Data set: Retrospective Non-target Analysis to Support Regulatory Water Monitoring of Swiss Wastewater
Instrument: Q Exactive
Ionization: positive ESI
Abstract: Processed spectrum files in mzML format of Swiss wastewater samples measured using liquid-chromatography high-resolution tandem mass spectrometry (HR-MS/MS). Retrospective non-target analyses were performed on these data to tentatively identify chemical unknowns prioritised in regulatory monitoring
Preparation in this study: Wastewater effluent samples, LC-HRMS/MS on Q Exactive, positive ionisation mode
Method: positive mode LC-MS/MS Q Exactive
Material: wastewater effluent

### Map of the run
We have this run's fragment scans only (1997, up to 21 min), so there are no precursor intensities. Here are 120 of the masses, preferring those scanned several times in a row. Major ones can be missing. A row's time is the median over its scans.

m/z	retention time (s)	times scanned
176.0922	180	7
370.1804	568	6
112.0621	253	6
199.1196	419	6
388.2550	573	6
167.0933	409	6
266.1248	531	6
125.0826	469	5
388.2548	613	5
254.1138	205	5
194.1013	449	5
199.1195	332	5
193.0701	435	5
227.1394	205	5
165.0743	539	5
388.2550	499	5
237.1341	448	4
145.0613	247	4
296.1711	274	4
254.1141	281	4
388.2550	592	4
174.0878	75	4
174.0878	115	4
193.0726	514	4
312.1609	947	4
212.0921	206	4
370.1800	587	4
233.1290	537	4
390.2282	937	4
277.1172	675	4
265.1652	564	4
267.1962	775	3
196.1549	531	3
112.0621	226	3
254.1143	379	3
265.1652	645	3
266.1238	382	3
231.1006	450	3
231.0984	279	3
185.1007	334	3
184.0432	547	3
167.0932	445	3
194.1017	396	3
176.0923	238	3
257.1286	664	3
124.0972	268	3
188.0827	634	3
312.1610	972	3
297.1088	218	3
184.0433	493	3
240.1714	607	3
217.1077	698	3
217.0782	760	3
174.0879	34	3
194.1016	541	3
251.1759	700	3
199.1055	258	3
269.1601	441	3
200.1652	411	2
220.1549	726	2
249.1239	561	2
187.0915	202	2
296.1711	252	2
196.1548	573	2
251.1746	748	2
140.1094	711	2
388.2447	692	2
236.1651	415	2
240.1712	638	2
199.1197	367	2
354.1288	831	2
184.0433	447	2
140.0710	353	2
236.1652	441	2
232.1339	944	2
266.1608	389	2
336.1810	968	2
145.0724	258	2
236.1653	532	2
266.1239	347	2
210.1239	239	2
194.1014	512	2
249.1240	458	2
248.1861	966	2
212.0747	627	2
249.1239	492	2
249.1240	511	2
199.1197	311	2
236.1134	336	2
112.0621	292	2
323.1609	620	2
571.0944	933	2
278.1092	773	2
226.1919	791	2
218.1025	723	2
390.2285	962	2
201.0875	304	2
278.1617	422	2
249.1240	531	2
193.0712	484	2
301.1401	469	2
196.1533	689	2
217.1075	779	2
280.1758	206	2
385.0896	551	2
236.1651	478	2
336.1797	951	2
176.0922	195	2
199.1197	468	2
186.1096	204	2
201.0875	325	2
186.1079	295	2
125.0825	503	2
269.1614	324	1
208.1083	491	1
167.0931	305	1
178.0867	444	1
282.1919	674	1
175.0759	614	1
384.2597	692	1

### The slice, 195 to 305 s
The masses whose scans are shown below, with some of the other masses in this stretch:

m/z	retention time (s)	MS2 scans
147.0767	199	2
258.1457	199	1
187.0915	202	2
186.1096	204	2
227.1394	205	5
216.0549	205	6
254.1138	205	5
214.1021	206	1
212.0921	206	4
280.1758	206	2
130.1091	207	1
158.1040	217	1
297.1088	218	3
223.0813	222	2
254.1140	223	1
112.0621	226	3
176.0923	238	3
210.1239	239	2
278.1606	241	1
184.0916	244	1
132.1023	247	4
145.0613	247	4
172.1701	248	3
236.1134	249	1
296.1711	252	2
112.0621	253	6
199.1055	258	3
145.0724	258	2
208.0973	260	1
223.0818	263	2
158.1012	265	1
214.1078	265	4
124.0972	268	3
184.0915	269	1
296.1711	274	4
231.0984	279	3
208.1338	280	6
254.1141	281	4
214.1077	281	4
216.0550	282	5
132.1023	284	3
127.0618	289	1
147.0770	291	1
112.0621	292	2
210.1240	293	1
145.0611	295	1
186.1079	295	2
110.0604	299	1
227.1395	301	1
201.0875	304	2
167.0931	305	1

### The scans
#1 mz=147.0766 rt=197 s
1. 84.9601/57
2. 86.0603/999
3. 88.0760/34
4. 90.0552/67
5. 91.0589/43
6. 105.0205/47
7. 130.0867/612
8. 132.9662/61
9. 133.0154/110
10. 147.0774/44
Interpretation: Likely formula C5H10N2O3 ([M+H]+, ion C5H11N2O3+).

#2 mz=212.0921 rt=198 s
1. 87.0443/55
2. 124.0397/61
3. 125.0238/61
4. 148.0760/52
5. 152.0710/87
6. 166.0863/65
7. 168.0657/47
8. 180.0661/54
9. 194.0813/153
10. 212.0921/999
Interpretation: Assigned product ions: 194.0813 C10H12NO3+, 166.0863 C9H12NO2+, 152.0710 C8H10NO2+, 125.0238 C6H5O3+, 124.0397 C6H6NO2+, 87.0443 C4H7O2+. Likely formula C10H13NO4 ([M+H]+, ion C10H14NO4+).

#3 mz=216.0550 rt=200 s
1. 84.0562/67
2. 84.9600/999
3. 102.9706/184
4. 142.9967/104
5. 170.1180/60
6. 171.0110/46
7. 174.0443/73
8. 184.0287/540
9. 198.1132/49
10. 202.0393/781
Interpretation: Reads as calcium adduct ion (CaC7H14NO4+).

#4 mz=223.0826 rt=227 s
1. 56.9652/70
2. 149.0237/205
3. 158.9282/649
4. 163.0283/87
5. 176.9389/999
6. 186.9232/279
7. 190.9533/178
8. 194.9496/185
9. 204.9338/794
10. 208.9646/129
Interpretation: Reads as inorganic or metal-containing ion.

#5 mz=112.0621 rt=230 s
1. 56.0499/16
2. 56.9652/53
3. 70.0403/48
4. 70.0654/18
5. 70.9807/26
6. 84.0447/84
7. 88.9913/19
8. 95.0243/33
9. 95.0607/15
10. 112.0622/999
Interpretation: Ion formula C3H6N5+; adduct and structure open.

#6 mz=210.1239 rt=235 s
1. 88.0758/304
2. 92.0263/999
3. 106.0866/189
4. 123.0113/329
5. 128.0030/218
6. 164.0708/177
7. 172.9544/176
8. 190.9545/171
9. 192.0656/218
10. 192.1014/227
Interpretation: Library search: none. No formula scored well. By mass alone: 106.0866 C4H12NO2+, 88.0758 C4H10NO+.

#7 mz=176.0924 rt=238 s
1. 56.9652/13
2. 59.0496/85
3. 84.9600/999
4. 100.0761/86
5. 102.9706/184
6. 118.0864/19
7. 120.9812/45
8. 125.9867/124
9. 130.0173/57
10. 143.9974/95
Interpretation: Best ion formula, uncertain: C7H14NO4+.

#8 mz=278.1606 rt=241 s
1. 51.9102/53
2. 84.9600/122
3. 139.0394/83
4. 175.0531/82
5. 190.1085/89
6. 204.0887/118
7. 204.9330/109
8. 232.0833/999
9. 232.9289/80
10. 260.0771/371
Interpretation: Best ion formula, uncertain: C12H24NO6+. Another ion of the same compound would help confirm this. Some main peaks are unassigned, so the spectrum may be mixed.

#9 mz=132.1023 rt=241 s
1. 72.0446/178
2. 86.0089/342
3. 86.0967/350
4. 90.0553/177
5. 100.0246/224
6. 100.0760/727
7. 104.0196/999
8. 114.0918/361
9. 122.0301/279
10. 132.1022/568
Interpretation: Fragment formulas: 114.0918 C6H12NO+, 100.0760 C5H10NO+, 86.0967 C5H12N+, 72.0446 C3H6NO+. Likely formula C6H13NO2 ([M+H]+, ion C6H14NO2+).

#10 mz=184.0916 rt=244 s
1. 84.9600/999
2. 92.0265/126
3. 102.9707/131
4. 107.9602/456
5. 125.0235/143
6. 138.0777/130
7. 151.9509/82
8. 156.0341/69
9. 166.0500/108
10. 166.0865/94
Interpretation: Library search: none. No formula scored well.

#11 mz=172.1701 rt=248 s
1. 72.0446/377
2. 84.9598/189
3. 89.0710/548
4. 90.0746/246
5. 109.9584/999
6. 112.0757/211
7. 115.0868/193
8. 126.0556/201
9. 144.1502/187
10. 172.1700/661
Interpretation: Best ion formula, uncertain: C10H22NO+.

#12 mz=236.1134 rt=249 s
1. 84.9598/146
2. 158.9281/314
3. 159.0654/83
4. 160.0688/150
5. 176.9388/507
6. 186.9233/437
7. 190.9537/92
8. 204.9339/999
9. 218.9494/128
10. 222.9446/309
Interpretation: Reads as inorganic or metal-containing ion.

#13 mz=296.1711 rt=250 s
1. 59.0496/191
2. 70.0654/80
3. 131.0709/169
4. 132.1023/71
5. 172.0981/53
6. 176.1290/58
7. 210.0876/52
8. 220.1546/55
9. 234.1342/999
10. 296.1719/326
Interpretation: Fragments: 234.1342 C10H20NO5+, 131.0709 C6H11O3+, 59.0496 C3H7O+. Ion formula C12H26NO7+; adduct and structure open. Likely class: Carboxylic acids and derivatives.

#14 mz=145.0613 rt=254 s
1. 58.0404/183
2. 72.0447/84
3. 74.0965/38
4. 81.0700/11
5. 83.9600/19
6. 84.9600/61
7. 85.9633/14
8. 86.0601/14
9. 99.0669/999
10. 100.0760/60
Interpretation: Best ion formula, uncertain: C5H9N2O3+. A better scan would help confirm this.

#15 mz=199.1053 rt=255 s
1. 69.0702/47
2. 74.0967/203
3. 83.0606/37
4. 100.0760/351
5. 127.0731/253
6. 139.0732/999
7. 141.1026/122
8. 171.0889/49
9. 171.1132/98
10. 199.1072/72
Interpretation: Likely formula C9H14N2O3 ([M+H]+, ion C9H15N2O3+).

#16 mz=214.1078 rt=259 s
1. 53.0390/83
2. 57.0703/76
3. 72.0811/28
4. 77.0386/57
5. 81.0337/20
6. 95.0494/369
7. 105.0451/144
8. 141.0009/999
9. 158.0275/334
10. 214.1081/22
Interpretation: Best ion formula, uncertain: C10H16NO4+. The call may need more than this one scan. Some main peaks are unassigned, so the spectrum may be mixed.

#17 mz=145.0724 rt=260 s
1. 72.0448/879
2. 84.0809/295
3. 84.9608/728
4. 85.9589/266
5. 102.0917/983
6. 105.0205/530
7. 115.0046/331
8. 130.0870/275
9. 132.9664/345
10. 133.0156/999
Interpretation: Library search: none. No formula scored well. By mass alone: 84.0809 C5H10N+, 72.0448 C3H6NO+. Commonly read as 84.0809 (lysine or pipecolate immonium), though other structures fit.

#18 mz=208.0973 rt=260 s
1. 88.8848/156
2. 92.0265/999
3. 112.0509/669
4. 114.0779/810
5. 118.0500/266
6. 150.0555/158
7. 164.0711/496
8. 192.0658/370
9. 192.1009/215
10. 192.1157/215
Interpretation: Fragment formulas: 192.0658 C10H10NO3+, 164.0711 C9H10NO2+. Best ion formula, uncertain: C11H14NO3+.

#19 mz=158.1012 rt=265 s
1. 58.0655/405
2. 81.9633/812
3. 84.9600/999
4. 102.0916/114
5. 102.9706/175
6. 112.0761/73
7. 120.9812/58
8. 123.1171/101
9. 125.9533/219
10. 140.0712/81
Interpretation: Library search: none. No formula scored well. By mass alone: 58.0655 C3H8N+.

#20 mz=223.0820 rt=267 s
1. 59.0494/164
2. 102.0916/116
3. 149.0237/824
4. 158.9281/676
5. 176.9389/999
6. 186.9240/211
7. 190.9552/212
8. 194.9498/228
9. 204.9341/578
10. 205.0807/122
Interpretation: Reads as inorganic or metal-containing ion.

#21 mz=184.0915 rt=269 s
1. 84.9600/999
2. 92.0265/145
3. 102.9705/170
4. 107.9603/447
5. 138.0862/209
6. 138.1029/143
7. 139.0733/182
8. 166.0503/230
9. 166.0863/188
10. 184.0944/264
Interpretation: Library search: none. No formula scored well. Neutral losses: CH2O2 to 138.0862. By mass alone: 138.1029 C7H12N3+.

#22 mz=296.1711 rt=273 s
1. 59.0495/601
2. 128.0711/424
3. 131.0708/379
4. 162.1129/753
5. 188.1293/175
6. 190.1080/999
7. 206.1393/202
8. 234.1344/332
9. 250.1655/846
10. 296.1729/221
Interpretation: Ion formula C12H26NO7+; adduct and structure open. Likely class: Carboxylic acids and derivatives.

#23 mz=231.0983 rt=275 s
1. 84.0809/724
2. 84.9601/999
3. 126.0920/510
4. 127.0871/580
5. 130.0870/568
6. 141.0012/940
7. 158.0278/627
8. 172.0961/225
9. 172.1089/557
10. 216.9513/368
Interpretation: Ion formula C9H15N2O5+; adduct and structure open. A better scan would help confirm this.

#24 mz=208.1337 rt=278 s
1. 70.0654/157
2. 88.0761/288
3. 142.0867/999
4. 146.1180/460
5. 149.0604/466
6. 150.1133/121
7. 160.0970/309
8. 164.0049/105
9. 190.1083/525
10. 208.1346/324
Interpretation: Ion formula C12H18NO2+; adduct and structure open.

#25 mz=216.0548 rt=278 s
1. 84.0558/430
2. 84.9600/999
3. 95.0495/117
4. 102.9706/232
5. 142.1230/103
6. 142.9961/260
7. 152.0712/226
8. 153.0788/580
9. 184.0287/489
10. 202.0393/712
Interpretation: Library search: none. No formula scored well. Neutral losses: CH4O to 184.0287. By mass alone: 152.0712 C8H10NO2+, 95.0495 C6H7O+, 84.0558 C3H6N3+.

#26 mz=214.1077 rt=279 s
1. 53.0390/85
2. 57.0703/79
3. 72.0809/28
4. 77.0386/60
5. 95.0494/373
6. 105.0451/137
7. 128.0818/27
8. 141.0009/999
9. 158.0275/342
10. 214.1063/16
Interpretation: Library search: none. No formula scored well. By mass alone: 105.0451 C6H5N2+, 95.0494 C6H7O+, 77.0386 C6H5+, 57.0703 C4H9+, 53.0390 C4H5+.

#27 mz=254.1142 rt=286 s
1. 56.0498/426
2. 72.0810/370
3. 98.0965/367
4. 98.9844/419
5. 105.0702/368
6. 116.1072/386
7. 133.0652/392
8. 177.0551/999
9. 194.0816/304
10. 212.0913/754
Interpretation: Likely formula C11H15N3O4 ([M+H]+, ion C11H16N3O4+). A better scan would help confirm this.

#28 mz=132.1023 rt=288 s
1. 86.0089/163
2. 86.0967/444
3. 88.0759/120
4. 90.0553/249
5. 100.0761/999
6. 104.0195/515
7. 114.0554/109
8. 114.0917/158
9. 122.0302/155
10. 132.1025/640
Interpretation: Likely formula C6H13NO2 ([M+H]+, ion C6H14NO2+).
Ranked candidates for C6H13NO2 [M+H]+: Leucine, CC(C)CC(N)C(=O)O: 0.13 | NAE 4:0, CCCC(=O)NCCO: 0.05 | N-(2-hydroxyethyl)-2-methylpropanamide, CC(C)C(=O)NCCO: 0.03 | other: 0.79

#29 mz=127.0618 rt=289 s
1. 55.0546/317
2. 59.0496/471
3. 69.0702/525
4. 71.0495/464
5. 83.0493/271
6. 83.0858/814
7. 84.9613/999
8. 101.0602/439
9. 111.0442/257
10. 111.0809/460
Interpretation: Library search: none. No formula scored well. By mass alone: 83.0493 C5H7O+, 71.0495 C4H7O+, 69.0702 C5H9+, 59.0496 C3H7O+, 55.0546 C4H7+.

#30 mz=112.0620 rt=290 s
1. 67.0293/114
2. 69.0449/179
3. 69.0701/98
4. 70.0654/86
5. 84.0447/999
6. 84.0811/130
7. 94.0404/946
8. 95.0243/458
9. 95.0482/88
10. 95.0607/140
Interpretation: Likely formula C3H5N5 ([M+H]+, ion C3H6N5+).

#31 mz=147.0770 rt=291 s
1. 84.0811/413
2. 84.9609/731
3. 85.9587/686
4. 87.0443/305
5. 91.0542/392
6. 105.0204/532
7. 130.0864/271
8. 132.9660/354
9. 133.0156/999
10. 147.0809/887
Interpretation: Best ion formula, uncertain: C5H11N2O3+.

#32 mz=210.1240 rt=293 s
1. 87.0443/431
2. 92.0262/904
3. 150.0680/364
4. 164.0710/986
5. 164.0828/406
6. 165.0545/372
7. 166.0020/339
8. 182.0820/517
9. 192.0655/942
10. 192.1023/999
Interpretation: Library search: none. No formula scored well. Neutral losses: C2H6O to 164.0828. By mass alone: 87.0443 C4H7O2+.

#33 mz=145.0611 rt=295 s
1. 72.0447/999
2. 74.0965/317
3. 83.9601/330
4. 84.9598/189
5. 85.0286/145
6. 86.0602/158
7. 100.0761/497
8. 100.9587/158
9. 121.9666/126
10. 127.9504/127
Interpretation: Best ion formula, uncertain: C5H9N2O3+.

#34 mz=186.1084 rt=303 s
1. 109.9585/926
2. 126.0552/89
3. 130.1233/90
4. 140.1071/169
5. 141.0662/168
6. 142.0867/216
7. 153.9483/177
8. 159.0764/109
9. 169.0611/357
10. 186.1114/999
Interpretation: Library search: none. No formula scored well.

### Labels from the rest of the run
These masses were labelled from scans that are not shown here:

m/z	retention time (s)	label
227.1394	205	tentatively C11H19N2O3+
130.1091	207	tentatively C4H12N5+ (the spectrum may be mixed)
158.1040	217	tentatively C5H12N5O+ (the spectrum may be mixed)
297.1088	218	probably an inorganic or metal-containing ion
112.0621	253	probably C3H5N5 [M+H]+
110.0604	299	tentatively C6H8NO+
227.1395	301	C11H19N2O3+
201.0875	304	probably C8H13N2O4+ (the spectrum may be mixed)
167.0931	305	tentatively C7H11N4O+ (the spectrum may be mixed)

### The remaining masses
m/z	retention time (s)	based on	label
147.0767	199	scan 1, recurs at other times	probably C5H10N2O3 [M+H]+ (perhaps background, or a peak's tail)
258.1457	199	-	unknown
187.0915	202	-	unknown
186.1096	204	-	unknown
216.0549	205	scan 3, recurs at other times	probably a calcium adduct ion (perhaps background, or a peak's tail)
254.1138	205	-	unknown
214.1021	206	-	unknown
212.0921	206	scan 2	probably C10H13NO4 [M+H]+
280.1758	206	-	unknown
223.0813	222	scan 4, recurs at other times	probably an inorganic or metal-containing ion (perhaps background, or a peak's tail)
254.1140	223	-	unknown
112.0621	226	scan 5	probably C3H6N5+
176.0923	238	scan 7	tentatively C7H14NO4+
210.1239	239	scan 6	unknown
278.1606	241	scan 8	tentatively C12H24NO6+ (the spectrum may be mixed)
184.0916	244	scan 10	unknown
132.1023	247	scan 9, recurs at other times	probably C6H13NO2 [M+H]+ (perhaps background, or a peak's tail)
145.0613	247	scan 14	tentatively C5H9N2O3+
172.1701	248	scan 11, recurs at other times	tentatively C10H22NO+ (perhaps background, or a peak's tail)
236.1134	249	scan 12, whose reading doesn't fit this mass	unknown
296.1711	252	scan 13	C12H26NO7+
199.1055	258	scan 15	probably C9H14N2O3 [M+H]+
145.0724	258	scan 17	unknown
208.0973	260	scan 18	tentatively C11H14NO3+
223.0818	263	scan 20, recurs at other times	probably an inorganic or metal-containing ion (perhaps background, or a peak's tail)
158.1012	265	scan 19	unknown
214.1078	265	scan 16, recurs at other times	tentatively C10H16NO4+ (the spectrum may be mixed) (perhaps background, or a peak's tail)
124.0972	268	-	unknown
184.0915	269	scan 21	unknown
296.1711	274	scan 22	C12H26NO7+
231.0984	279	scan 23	probably C9H15N2O5+
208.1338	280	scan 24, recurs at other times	C12H18NO2+ (perhaps background, or a peak's tail)
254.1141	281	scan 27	probably C11H15N3O4 [M+H]+
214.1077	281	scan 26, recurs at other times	unknown (perhaps background, or a peak's tail)
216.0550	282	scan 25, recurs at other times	unknown (perhaps background, or a peak's tail)
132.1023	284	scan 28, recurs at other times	probably C6H13NO2 [M+H]+ (perhaps background, or a peak's tail)
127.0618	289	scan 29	unknown
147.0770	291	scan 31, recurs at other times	tentatively C5H11N2O3+ (perhaps background, or a peak's tail)
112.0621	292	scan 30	probably C3H5N5 [M+H]+
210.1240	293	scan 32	unknown
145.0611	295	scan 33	tentatively C5H9N2O3+
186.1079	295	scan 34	unknown